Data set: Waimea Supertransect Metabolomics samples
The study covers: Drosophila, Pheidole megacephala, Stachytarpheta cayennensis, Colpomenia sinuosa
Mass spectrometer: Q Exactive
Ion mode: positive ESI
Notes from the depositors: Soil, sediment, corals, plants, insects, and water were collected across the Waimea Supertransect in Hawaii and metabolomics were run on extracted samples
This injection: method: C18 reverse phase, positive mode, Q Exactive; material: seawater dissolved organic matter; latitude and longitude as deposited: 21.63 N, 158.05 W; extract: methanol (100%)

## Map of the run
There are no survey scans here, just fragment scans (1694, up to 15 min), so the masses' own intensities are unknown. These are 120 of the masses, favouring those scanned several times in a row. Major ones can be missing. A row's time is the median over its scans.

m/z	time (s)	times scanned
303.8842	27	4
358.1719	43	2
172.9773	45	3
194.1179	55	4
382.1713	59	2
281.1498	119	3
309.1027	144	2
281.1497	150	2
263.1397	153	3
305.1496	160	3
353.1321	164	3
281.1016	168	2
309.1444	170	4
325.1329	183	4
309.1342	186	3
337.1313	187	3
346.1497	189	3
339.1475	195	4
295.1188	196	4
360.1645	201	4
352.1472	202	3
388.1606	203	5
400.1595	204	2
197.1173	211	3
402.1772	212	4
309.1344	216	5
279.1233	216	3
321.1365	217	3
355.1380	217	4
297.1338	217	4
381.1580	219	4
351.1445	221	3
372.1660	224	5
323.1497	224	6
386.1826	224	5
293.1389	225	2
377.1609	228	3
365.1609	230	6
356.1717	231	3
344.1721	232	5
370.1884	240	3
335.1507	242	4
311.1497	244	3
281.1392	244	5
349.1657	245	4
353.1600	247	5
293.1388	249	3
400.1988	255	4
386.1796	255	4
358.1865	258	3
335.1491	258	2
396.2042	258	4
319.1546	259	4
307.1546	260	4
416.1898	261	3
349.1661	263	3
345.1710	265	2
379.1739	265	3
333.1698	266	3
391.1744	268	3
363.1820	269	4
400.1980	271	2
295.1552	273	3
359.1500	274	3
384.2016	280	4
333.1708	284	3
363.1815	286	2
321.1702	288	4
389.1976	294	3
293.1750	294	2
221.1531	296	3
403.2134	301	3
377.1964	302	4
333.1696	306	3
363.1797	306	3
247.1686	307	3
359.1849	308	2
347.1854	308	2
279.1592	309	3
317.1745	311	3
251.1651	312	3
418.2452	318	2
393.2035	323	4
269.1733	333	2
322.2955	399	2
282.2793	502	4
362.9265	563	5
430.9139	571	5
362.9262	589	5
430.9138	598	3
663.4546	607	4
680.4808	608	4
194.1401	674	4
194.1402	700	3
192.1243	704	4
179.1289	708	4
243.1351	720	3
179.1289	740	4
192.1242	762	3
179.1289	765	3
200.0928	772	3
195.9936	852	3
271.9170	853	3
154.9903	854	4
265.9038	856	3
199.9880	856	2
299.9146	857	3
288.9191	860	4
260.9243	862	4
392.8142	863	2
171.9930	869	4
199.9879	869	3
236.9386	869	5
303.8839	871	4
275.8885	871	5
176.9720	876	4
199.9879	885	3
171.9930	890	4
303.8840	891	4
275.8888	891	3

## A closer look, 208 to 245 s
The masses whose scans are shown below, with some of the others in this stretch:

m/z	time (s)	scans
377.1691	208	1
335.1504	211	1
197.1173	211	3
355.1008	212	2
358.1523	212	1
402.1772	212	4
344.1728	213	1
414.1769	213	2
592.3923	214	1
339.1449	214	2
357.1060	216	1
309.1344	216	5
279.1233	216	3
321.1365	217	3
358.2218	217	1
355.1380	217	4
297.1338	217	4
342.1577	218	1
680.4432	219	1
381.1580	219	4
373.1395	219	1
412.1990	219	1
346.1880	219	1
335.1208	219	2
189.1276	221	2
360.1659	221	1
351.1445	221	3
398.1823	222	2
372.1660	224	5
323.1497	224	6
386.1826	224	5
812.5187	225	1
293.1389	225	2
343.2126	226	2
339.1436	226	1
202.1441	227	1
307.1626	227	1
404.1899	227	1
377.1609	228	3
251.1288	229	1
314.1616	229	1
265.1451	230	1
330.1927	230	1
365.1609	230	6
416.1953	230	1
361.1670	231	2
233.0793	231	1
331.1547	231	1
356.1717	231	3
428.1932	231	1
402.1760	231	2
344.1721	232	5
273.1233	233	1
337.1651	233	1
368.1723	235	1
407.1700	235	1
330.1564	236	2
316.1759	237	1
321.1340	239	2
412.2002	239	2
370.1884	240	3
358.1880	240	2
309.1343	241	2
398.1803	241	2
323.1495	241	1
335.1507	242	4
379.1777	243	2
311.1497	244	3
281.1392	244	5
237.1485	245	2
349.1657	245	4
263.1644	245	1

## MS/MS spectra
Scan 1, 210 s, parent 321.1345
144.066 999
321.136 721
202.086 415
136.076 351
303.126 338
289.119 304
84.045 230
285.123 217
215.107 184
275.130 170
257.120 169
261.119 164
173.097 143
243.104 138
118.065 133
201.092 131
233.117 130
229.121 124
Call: The ion is C17H21O6+. A better scan would help confirm this. Much of the strong signal is not assigned to this ion.

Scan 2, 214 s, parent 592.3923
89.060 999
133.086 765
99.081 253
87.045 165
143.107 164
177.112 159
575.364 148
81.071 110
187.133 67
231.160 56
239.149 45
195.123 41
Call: Likely formula C26H54O13 ([M+NH4]+, ion C26H58NO13+).
Peaks: m/z 81.071 C6H9+; m/z 87.045 C4H7O2+; m/z 89.060 C4H9O2+; m/z 99.081 C6H11O+; m/z 133.086 C6H13O3+; m/z 143.107 C8H15O2+; m/z 177.112 C8H17O4+; m/z 187.133 C10H19O3+; m/z 195.123 C8H19O5+; m/z 231.160 C12H23O4+; m/z 239.149 C10H23O6+; m/z 575.364 C26H55O13+ loss of NH3

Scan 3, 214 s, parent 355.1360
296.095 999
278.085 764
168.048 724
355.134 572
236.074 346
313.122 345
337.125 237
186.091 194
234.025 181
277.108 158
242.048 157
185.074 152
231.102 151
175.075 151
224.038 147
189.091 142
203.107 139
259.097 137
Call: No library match. No confident formula.

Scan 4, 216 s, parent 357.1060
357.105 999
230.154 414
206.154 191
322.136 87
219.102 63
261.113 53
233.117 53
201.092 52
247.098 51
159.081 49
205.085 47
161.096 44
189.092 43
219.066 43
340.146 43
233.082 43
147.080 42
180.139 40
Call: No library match. No confident formula.

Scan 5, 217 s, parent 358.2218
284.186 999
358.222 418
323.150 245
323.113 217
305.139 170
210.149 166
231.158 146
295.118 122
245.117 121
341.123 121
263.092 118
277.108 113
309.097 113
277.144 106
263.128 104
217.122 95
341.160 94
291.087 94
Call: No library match. Ranked ion formulas (unconfirmed): C18H32NO6+ 0.18.

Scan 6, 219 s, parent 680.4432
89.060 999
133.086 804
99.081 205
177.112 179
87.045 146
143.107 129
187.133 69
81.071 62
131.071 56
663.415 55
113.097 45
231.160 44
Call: [M+NH4]+ of C30H62O15; a weak lead is OCCOCCOCCOCCOCCOCCOCCCCOCCOCCOCCOCCOCCOCCOCCO or something close to it.
Peaks: m/z 81.071 C6H9+; m/z 87.045 C4H7O2+; m/z 89.060 C4H9O2+; m/z 99.081 C6H11O+; m/z 113.097 C7H13O+; m/z 131.071 C6H11O3+; m/z 133.086 C6H13O3+; m/z 143.107 C8H15O2+; m/z 177.112 C8H17O4+; m/z 187.133 C10H19O3+; m/z 231.160 C12H23O4+; m/z 663.415 C30H63O15+ loss of NH3

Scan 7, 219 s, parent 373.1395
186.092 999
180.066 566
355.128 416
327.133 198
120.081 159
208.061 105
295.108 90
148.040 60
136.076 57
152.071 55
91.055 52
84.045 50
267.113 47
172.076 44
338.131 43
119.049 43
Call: Likely formula C19H20N2O6 ([M+H]+, ion C19H21N2O6+).
Peaks: m/z 84.045 C4H6NO+; m/z 91.055 C7H7+; m/z 119.049 C8H7O+; m/z 120.081 C8H10N+; m/z 136.076 C8H10NO+; m/z 148.040 C8H6NO2+; m/z 152.071 C8H10NO2+; m/z 172.076 C11H10NO+; m/z 180.066 C9H10NO3+; m/z 186.092 C12H12NO+; m/z 208.061 C10H10NO4+; m/z 267.113 C16H15N2O2+; m/z 295.108 C17H15N2O3+ loss of C2H6O3; m/z 355.128 C19H19N2O5+ loss of H2O

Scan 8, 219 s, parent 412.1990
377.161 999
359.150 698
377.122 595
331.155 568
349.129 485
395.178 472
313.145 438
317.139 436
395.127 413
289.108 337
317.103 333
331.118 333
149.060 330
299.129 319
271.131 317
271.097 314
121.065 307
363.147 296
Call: Likely formula C20H26O8 ([M+NH4]+, ion C20H30NO8+). A better scan would help confirm this.
Peaks: m/z 121.065 C8H9O+; m/z 149.060 C9H9O2+; m/z 299.129 C18H19O4+; m/z 313.145 C19H21O4+; m/z 317.103 C17H17O6+; m/z 317.139 C18H21O5+; m/z 331.118 C18H19O6+; m/z 331.155 C19H23O5+; m/z 349.129 C18H21O7+; m/z 359.150 C20H23O6+ loss of 2 H2O + NH3; m/z 363.147 C19H23O7+; m/z 377.161 C20H25O7+ loss of H2O + NH3

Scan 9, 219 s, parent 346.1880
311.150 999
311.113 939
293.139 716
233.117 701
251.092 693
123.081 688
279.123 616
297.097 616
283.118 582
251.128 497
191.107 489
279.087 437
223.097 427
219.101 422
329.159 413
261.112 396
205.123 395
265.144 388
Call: Likely formula C16H24O7 ([M+NH4]+, ion C16H28NO7+).
Peaks: m/z 123.081 C8H11O+; m/z 205.123 C13H17O2+; m/z 219.101 C13H15O3+; m/z 233.117 C14H17O3+; m/z 251.092 C13H15O5+; m/z 251.128 C14H19O4+; m/z 261.112 C15H17O4+; m/z 265.144 C15H21O4+; m/z 279.123 C15H19O5+; m/z 283.118 C14H19O6+; m/z 293.139 C16H21O5+ loss of 2 H2O + NH3; m/z 311.150 C16H23O6+ loss of H2O + NH3

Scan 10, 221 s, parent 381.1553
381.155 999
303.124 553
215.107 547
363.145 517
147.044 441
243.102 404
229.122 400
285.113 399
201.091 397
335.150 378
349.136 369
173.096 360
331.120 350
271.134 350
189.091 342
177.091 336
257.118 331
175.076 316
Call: Likely formula C19H24O8 ([M+H]+, ion C19H25O8+).
Peaks: m/z 147.044 C9H7O2+; m/z 175.076 C11H11O2+; m/z 177.091 C11H13O2+; m/z 189.091 C12H13O2+; m/z 201.091 C13H13O2+; m/z 215.107 C14H15O2+; m/z 229.122 C15H17O2+; m/z 243.102 C15H15O3+; m/z 257.118 C16H17O3+; m/z 271.134 C17H19O3+; m/z 285.113 C17H17O4+; m/z 303.124 C17H19O5+ loss of C2H6O3; m/z 331.120 C18H19O6+; m/z 335.150 C18H23O6+ loss of CH2O2; m/z 363.145 C19H23O7+ loss of H2O; m/z 381.155 C19H25O8+ precursor

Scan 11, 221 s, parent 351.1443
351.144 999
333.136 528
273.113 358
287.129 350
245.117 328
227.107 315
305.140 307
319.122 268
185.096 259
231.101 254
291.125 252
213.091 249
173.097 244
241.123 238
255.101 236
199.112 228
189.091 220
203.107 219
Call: Comes out with scan 9, and the two masses fit one molecule, C16H24O7, as [M+NH4]+ there and [M+Na]+ here. Going by this scan only: The ion is C18H23O7+.
Peaks: m/z 173.097 C12H13O+; m/z 185.096 C13H13O+; m/z 189.091 C12H13O2+; m/z 199.112 C14H15O+; m/z 203.107 C13H15O2+; m/z 213.091 C14H13O2+; m/z 227.107 C15H15O2+; m/z 231.101 C14H15O3+; m/z 241.123 C16H17O2+; m/z 255.101 C16H15O3+; m/z 273.113 C16H17O4+ loss of C2H6O3; m/z 287.129 C17H19O4+ loss of CH2O2 + H2O; m/z 291.125 C16H19O5+ loss of C2H4O2; m/z 305.140 C17H21O5+ loss of CH2O2; m/z 333.136 C18H21O6+ loss of H2O; m/z 351.144 C18H23O7+ precursor

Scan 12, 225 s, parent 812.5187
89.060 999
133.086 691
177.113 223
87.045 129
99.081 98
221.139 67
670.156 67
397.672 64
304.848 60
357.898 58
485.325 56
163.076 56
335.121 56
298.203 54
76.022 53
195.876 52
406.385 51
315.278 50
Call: Likely formula C36H74O18 ([M+NH4]+, ion C36H78NO18+). Class: Organooxygen compounds.
Peaks: m/z 87.045 C4H7O2+; m/z 89.060 C4H9O2+; m/z 99.081 C6H11O+; m/z 133.086 C6H13O3+; m/z 163.076 C10H11O2+; m/z 177.113 C8H17O4+; m/z 221.139 C10H21O5+; m/z 298.203 C16H28NO4+; m/z 335.121 C10H23O12+

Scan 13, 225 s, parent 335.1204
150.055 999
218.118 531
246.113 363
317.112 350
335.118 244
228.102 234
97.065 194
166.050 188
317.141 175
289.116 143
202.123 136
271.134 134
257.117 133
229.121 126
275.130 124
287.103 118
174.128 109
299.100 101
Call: Probably not a sample metabolite as such: calcium adduct ion, CaC11H25N3O4S+.

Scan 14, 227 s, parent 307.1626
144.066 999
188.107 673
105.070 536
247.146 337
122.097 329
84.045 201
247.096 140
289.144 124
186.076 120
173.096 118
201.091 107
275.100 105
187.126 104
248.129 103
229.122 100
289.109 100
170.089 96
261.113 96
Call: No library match. No confident formula. Fragments with one fitting formula: 144.066 C6H10NO3+, 122.097 C8H12N+, 105.070 C8H9+, 84.045 C4H6NO+. Possible markers: 84.045 (glutamate or glutamine fragment).

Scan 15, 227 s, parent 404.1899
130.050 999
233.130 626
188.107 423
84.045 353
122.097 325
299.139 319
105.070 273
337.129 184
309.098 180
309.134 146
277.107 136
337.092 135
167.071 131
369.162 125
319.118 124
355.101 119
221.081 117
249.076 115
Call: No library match. No confident formula. Fragments with one fitting formula: 130.050 C5H8NO3+, 122.097 C8H12N+, 105.070 C8H9+, 84.045 C4H6NO+. Possible markers: 84.045 (glutamate or glutamine fragment).

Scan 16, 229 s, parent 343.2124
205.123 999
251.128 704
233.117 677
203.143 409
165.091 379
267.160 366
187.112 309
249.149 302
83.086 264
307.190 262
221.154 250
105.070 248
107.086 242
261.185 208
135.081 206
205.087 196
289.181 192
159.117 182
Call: Ion formula probably C18H31O6+.
Peaks: m/z 83.086 C6H11+; m/z 105.070 C8H9+; m/z 107.086 C8H11+; m/z 135.081 C9H11O+; m/z 159.117 C12H15+; m/z 165.091 C10H13O2+; m/z 187.112 C13H15O+; m/z 221.154 C14H21O2+; m/z 249.149 C15H21O3+; m/z 261.185 C17H25O2+; m/z 267.160 C15H23O4+ loss of C3H8O2; m/z 289.181 C18H25O3+ loss of 3 H2O

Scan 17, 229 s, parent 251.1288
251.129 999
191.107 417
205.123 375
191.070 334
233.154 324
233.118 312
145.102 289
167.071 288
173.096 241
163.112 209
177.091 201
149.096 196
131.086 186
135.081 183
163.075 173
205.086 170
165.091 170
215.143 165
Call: The ion is C14H19O4+.
Peaks: m/z 131.086 C10H11+; m/z 135.081 C9H11O+; m/z 145.102 C11H13+; m/z 149.096 C10H13O+; m/z 163.075 C10H11O2+ loss of C4H8O2; m/z 163.112 C11H15O+ loss of C3H4O3; m/z 165.091 C10H13O2+ loss of C4H6O2; m/z 167.071 C9H11O3+ loss of C5H8O; m/z 173.096 C12H13O+ loss of C2H6O3; m/z 177.091 C11H13O2+ loss of C3H6O2; m/z 191.070 C11H11O3+ loss of C3H8O; m/z 191.107 C12H15O2+ loss of C2H4O2; m/z 205.086 C12H13O3+ loss of C2H6O; m/z 205.123 C13H17O2+ loss of CH2O2; m/z 233.118 C14H17O3+ loss of H2O; m/z 251.129 C14H19O4+ precursor

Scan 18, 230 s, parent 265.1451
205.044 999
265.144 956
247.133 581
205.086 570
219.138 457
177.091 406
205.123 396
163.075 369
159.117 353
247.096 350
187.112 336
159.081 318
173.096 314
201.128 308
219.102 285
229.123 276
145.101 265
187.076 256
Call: The ion is C15H21O4+.
Peaks: m/z 145.101 C11H13+; m/z 159.081 C11H11O+; m/z 159.117 C12H15+; m/z 163.075 C10H11O2+; m/z 173.096 C12H13O+ loss of C3H8O3; m/z 177.091 C11H13O2+ loss of C4H8O2; m/z 187.076 C12H11O2+; m/z 187.112 C13H15O+ loss of C2H6O3; m/z 201.128 C14H17O+ loss of CH2O2 + H2O; m/z 205.123 C13H17O2+ loss of C2H4O2; m/z 219.102 C13H15O3+ loss of C2H6O; m/z 219.138 C14H19O2+ loss of CH2O2; m/z 229.123 C15H17O2+ loss of 2 H2O; m/z 247.133 C15H19O3+ loss of H2O; m/z 265.144 C15H21O4+ precursor

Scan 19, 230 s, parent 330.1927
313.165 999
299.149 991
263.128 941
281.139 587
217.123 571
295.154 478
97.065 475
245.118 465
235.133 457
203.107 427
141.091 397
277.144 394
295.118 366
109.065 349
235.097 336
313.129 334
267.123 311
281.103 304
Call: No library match. Ranked ion formulas (unconfirmed): C16H28NO6+ 0.52. The first would be C16H24O6 as [M+NH4]+. Under C16H28NO6+: fragments: 313.165 C16H25O6+, 299.149 C15H23O6+, 295.154 C16H23O5+, 281.139 C15H21O5+, 277.144 C16H21O4+, 267.123 C14H19O5+, 263.128 C15H19O4+, 245.118 C15H17O3+, 235.133 C14H19O3+, 235.097 C13H15O4+, 217.123 C14H17O2+, 203.107 C13H15O2+, 141.091 C8H13O2+, 109.065 C7H9O+, 97.065 C6H9O+.

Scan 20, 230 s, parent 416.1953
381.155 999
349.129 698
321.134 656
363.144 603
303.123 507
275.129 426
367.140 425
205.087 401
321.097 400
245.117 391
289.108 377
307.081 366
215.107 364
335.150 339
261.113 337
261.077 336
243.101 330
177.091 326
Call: Probably not a sample metabolite as such: calcium adduct ion, CaC16H35NO7Na+. A better scan would help confirm this.

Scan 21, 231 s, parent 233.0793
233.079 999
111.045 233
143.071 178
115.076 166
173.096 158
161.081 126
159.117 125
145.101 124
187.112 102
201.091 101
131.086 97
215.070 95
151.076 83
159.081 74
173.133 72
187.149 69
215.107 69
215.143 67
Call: Likely formula C11H14O4 ([M+Na]+, ion C11H14NaO4+). A better scan would help confirm this.
Peaks: m/z 111.045 C6H7O2+; m/z 115.076 C6H11O2+; m/z 131.086 C10H11+; m/z 143.071 C7H11O3+ loss of C4H3NaO; m/z 151.076 C9H11O2+ loss of C2H3NaO2; m/z 159.081 C11H11O+; m/z 161.081 C7H13O4+ loss of C4HNa; m/z 233.079 C11H14NaO4+ precursor

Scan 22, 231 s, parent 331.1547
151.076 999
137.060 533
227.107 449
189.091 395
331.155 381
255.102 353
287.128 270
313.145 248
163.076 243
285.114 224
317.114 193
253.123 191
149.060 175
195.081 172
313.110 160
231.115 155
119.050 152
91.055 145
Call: The ion is C19H23O5+.
Peaks: m/z 91.055 C7H7+; m/z 119.050 C8H7O+; m/z 137.060 C8H9O2+; m/z 149.060 C9H9O2+; m/z 151.076 C9H11O2+; m/z 163.076 C10H11O2+; m/z 189.091 C12H13O2+; m/z 195.081 C14H11O+; m/z 227.107 C15H15O2+; m/z 253.123 C17H17O2+ loss of C2H6O3; m/z 255.102 C16H15O3+ loss of C3H8O2; m/z 285.114 C17H17O4+ loss of C2H6O; m/z 287.128 C17H19O4+ loss of C2H4O; m/z 313.145 C19H21O4+ loss of H2O; m/z 331.155 C19H23O5+ precursor

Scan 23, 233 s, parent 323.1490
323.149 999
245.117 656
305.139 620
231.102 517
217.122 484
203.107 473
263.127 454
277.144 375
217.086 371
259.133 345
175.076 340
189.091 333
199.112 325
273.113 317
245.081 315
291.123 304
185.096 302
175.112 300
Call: The ion is C17H23O6+.
Peaks: m/z 175.076 C11H11O2+; m/z 175.112 C12H15O+; m/z 185.096 C13H13O+; m/z 189.091 C12H13O2+; m/z 199.112 C14H15O+; m/z 203.107 C13H15O2+; m/z 217.086 C13H13O3+; m/z 217.122 C14H17O2+; m/z 231.102 C14H15O3+ loss of C3H8O3; m/z 245.081 C14H13O4+; m/z 245.117 C15H17O3+ loss of C2H6O3; m/z 259.133 C16H19O3+ loss of CH2O2 + H2O; m/z 273.113 C16H17O4+; m/z 277.144 C16H21O4+ loss of CH2O2; m/z 291.123 C16H19O5+ loss of CH4O; m/z 305.139 C17H21O5+ loss of H2O; m/z 323.149 C17H23O6+ precursor

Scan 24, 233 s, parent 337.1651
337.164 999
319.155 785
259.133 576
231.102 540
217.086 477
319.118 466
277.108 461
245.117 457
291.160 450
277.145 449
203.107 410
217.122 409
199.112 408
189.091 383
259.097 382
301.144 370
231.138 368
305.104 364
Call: The ion is C18H25O6+.
Peaks: m/z 189.091 C12H13O2+; m/z 199.112 C14H15O+; m/z 203.107 C13H15O2+; m/z 217.086 C13H13O3+; m/z 231.102 C14H15O3+; m/z 245.117 C15H17O3+ loss of C3H8O3; m/z 259.097 C15H15O4+; m/z 259.133 C16H19O3+ loss of C2H6O3; m/z 277.108 C15H17O5+ loss of C3H8O; m/z 277.145 C16H21O4+ loss of C2H4O2; m/z 291.160 C17H23O4+ loss of CH2O2; m/z 301.144 C18H21O4+ loss of 2 H2O; m/z 319.155 C18H23O5+ loss of H2O; m/z 337.164 C18H25O6+ precursor

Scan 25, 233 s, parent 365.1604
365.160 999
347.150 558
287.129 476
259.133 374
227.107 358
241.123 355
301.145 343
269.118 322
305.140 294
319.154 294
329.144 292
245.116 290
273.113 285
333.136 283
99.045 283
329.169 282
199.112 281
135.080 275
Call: Likely formula C19H24O7 ([M+H]+, ion C19H25O7+).
Peaks: m/z 99.045 C5H7O2+; m/z 135.080 C9H11O+; m/z 199.112 C14H15O+; m/z 227.107 C15H15O2+; m/z 241.123 C16H17O2+; m/z 259.133 C16H19O3+; m/z 269.118 C17H17O3+; m/z 273.113 C16H17O4+ loss of C3H8O3; m/z 287.129 C17H19O4+ loss of C2H6O3; m/z 301.145 C18H21O4+ loss of CH2O2 + H2O; m/z 305.140 C17H21O5+ loss of C2H4O2; m/z 319.154 C18H23O5+ loss of CH2O2; m/z 333.136 C18H21O6+ loss of CH4O; m/z 347.150 C19H23O6+ loss of H2O; m/z 365.160 C19H25O7+ precursor

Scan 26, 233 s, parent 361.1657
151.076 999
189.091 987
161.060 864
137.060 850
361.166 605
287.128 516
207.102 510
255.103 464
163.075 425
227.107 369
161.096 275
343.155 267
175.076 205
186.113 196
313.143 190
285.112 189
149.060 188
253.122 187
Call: The ion is C20H25O6+.
Peaks: m/z 137.060 C8H9O2+; m/z 149.060 C9H9O2+; m/z 151.076 C9H11O2+; m/z 161.060 C10H9O2+; m/z 161.096 C11H13O+; m/z 163.075 C10H11O2+; m/z 175.076 C11H11O2+; m/z 189.091 C12H13O2+; m/z 207.102 C12H15O3+; m/z 227.107 C15H15O2+; m/z 253.122 C17H17O2+; m/z 255.103 C16H15O3+; m/z 285.112 C17H17O4+ loss of C3H8O2; m/z 287.128 C17H19O4+ loss of C3H6O2; m/z 313.143 C19H21O4+ loss of CH4O2; m/z 343.155 C20H23O5+ loss of H2O; m/z 361.166 C20H25O6+ precursor

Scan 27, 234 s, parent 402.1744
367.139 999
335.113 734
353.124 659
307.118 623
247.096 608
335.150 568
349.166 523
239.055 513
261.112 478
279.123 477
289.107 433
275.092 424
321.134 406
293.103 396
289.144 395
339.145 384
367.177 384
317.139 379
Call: Likely formula C18H24O9 ([M+NH4]+, ion C18H28NO9+). A better scan would help confirm this.
Peaks: m/z 239.055 C11H11O6+; m/z 261.112 C15H17O4+; m/z 275.092 C15H15O5+; m/z 279.123 C15H19O5+; m/z 289.107 C16H17O5+; m/z 289.144 C17H21O4+; m/z 293.103 C15H17O6+; m/z 307.118 C16H19O6+; m/z 321.134 C17H21O6+; m/z 335.113 C17H19O7+; m/z 339.145 C17H23O7+ loss of CH5NO2; m/z 353.124 C17H21O8+; m/z 367.139 C18H23O8+ loss of H2O + NH3

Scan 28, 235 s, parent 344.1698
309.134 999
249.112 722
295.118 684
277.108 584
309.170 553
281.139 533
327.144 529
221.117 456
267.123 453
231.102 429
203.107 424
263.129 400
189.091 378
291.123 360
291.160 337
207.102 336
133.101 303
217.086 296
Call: Likely formula C16H22O7 ([M+NH4]+, ion C16H26NO7+).
Peaks: m/z 133.101 C10H13+; m/z 189.091 C12H13O2+; m/z 203.107 C13H15O2+; m/z 207.102 C12H15O3+; m/z 217.086 C13H13O3+; m/z 221.117 C13H17O3+; m/z 231.102 C14H15O3+; m/z 249.112 C14H17O4+; m/z 263.129 C15H19O4+; m/z 267.123 C14H19O5+ loss of C2H7NO2; m/z 277.108 C15H17O5+; m/z 281.139 C15H21O5+ loss of CH5NO2; m/z 291.123 C16H19O5+ loss of 2 H2O + NH3; m/z 295.118 C15H19O6+; m/z 309.134 C16H21O6+ loss of H2O + NH3; m/z 327.144 C16H23O7+ loss of NH3

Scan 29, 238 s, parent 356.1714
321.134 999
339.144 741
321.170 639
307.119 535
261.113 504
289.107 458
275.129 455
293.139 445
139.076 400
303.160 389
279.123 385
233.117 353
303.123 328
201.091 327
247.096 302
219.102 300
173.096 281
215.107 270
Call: Likely formula C17H22O7 ([M+NH4]+, ion C17H26NO7+).
Peaks: m/z 139.076 C8H11O2+; m/z 173.096 C12H13O+; m/z 215.107 C14H15O2+; m/z 219.102 C13H15O3+; m/z 233.117 C14H17O3+; m/z 247.096 C14H15O4+; m/z 261.113 C15H17O4+; m/z 275.129 C16H19O4+; m/z 279.123 C15H19O5+ loss of C2H7NO2; m/z 289.107 C16H17O5+; m/z 293.139 C16H21O5+ loss of CH5NO2; m/z 303.123 C17H19O5+ loss of 2 H2O + NH3; m/z 307.119 C16H19O6+; m/z 321.134 C17H21O6+ loss of H2O + NH3; m/z 339.144 C17H23O7+ loss of NH3

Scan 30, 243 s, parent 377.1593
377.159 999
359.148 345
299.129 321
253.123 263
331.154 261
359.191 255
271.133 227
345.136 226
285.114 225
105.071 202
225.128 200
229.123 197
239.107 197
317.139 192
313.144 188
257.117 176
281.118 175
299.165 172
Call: The ion is C20H25O7+.
Peaks: m/z 105.071 C8H9+; m/z 225.128 C16H17O+; m/z 229.123 C15H17O2+; m/z 239.107 C16H15O2+; m/z 253.123 C17H17O2+; m/z 257.117 C16H17O3+; m/z 271.133 C17H19O3+; m/z 281.118 C18H17O3+; m/z 285.114 C17H17O4+ loss of C3H8O3; m/z 299.129 C18H19O4+ loss of C2H6O3; m/z 299.165 C19H23O3+ loss of CH2O4; m/z 313.144 C19H21O4+ loss of CH2O2 + H2O; m/z 317.139 C18H21O5+ loss of C2H4O2; m/z 331.154 C19H23O5+ loss of CH2O2; m/z 345.136 C19H21O6+ loss of CH4O; m/z 377.159 C20H25O7+ precursor

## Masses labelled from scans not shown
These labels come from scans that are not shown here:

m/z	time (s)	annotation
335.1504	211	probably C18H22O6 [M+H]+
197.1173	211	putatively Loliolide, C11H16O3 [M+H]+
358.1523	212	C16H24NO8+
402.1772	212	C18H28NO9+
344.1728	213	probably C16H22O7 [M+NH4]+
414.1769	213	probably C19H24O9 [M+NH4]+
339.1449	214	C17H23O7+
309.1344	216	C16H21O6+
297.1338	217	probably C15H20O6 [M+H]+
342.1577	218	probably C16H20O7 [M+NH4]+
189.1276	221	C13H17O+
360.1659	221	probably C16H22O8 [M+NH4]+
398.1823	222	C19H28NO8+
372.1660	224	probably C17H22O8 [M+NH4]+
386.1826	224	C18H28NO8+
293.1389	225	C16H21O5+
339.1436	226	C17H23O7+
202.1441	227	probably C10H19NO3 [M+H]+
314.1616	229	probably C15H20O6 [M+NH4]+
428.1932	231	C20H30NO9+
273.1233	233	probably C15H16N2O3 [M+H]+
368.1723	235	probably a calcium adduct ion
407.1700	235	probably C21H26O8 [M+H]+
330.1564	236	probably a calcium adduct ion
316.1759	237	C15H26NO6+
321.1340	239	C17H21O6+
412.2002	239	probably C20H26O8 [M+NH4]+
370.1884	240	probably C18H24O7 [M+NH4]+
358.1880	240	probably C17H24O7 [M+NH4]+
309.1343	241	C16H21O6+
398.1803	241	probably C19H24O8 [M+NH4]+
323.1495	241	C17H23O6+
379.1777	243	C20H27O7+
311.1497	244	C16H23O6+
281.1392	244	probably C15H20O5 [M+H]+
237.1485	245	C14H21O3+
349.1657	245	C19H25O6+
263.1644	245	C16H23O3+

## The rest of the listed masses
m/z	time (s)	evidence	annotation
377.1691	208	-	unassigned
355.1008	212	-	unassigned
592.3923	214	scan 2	probably C26H54O13 [M+NH4]+
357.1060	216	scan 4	unassigned
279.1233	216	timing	probably [M+H-H2O]+ of the molecule that gives 297.1338 (C15H20O6)
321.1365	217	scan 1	probably C17H21O6+ (the spectrum may be mixed)
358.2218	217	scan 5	unassigned
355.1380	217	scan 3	unassigned
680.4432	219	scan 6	tentatively OCCOCCOCCOCCOCCOCCOCCCCOCCOCCOCCOCCOCCOCCOCCO or an isomer, C30H62O15 [M+NH4]+, usually a lab contaminant
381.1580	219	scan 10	probably C19H24O8 [M+H]+
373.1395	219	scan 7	probably C19H20N2O6 [M+H]+
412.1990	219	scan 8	probably C20H26O8 [M+NH4]+
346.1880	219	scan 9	probably C16H24O7 [M+NH4]+
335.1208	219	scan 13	probably a calcium adduct ion
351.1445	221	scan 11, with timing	C18H23O7+, though it may just be [M+Na]+ of the molecule that gives 346.1880 (C16H24O7)
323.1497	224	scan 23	C17H23O6+
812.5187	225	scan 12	probably C36H74O18 [M+NH4]+
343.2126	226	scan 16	tentatively C18H31O6+
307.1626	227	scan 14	unassigned
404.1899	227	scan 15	unassigned
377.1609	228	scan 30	C20H25O7+
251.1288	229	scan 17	C14H19O4+
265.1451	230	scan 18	C15H21O4+
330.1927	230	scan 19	unassigned
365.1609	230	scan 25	probably C19H24O7 [M+H]+
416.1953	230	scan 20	probably a calcium adduct ion
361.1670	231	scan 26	C20H25O6+
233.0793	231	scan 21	probably C11H14O4 [M+Na]+
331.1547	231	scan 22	C19H23O5+
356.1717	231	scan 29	probably C17H22O7 [M+NH4]+
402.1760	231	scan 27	probably C18H24O9 [M+NH4]+
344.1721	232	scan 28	probably C16H22O7 [M+NH4]+
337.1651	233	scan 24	C18H25O6+
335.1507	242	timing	probably [M+H-H2O]+ of the molecule that gives 370.1884 (C18H24O7)

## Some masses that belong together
- At 217 s, 2 masses probably come from one molecule, C15H20O6: 297.1338 [M+H]+ and 279.1233 [M+H-H2O]+.
- At 240 s, 2 masses probably come from one molecule, C18H24O7: 370.1884 [M+NH4]+ and 335.1507 [M+H-H2O]+.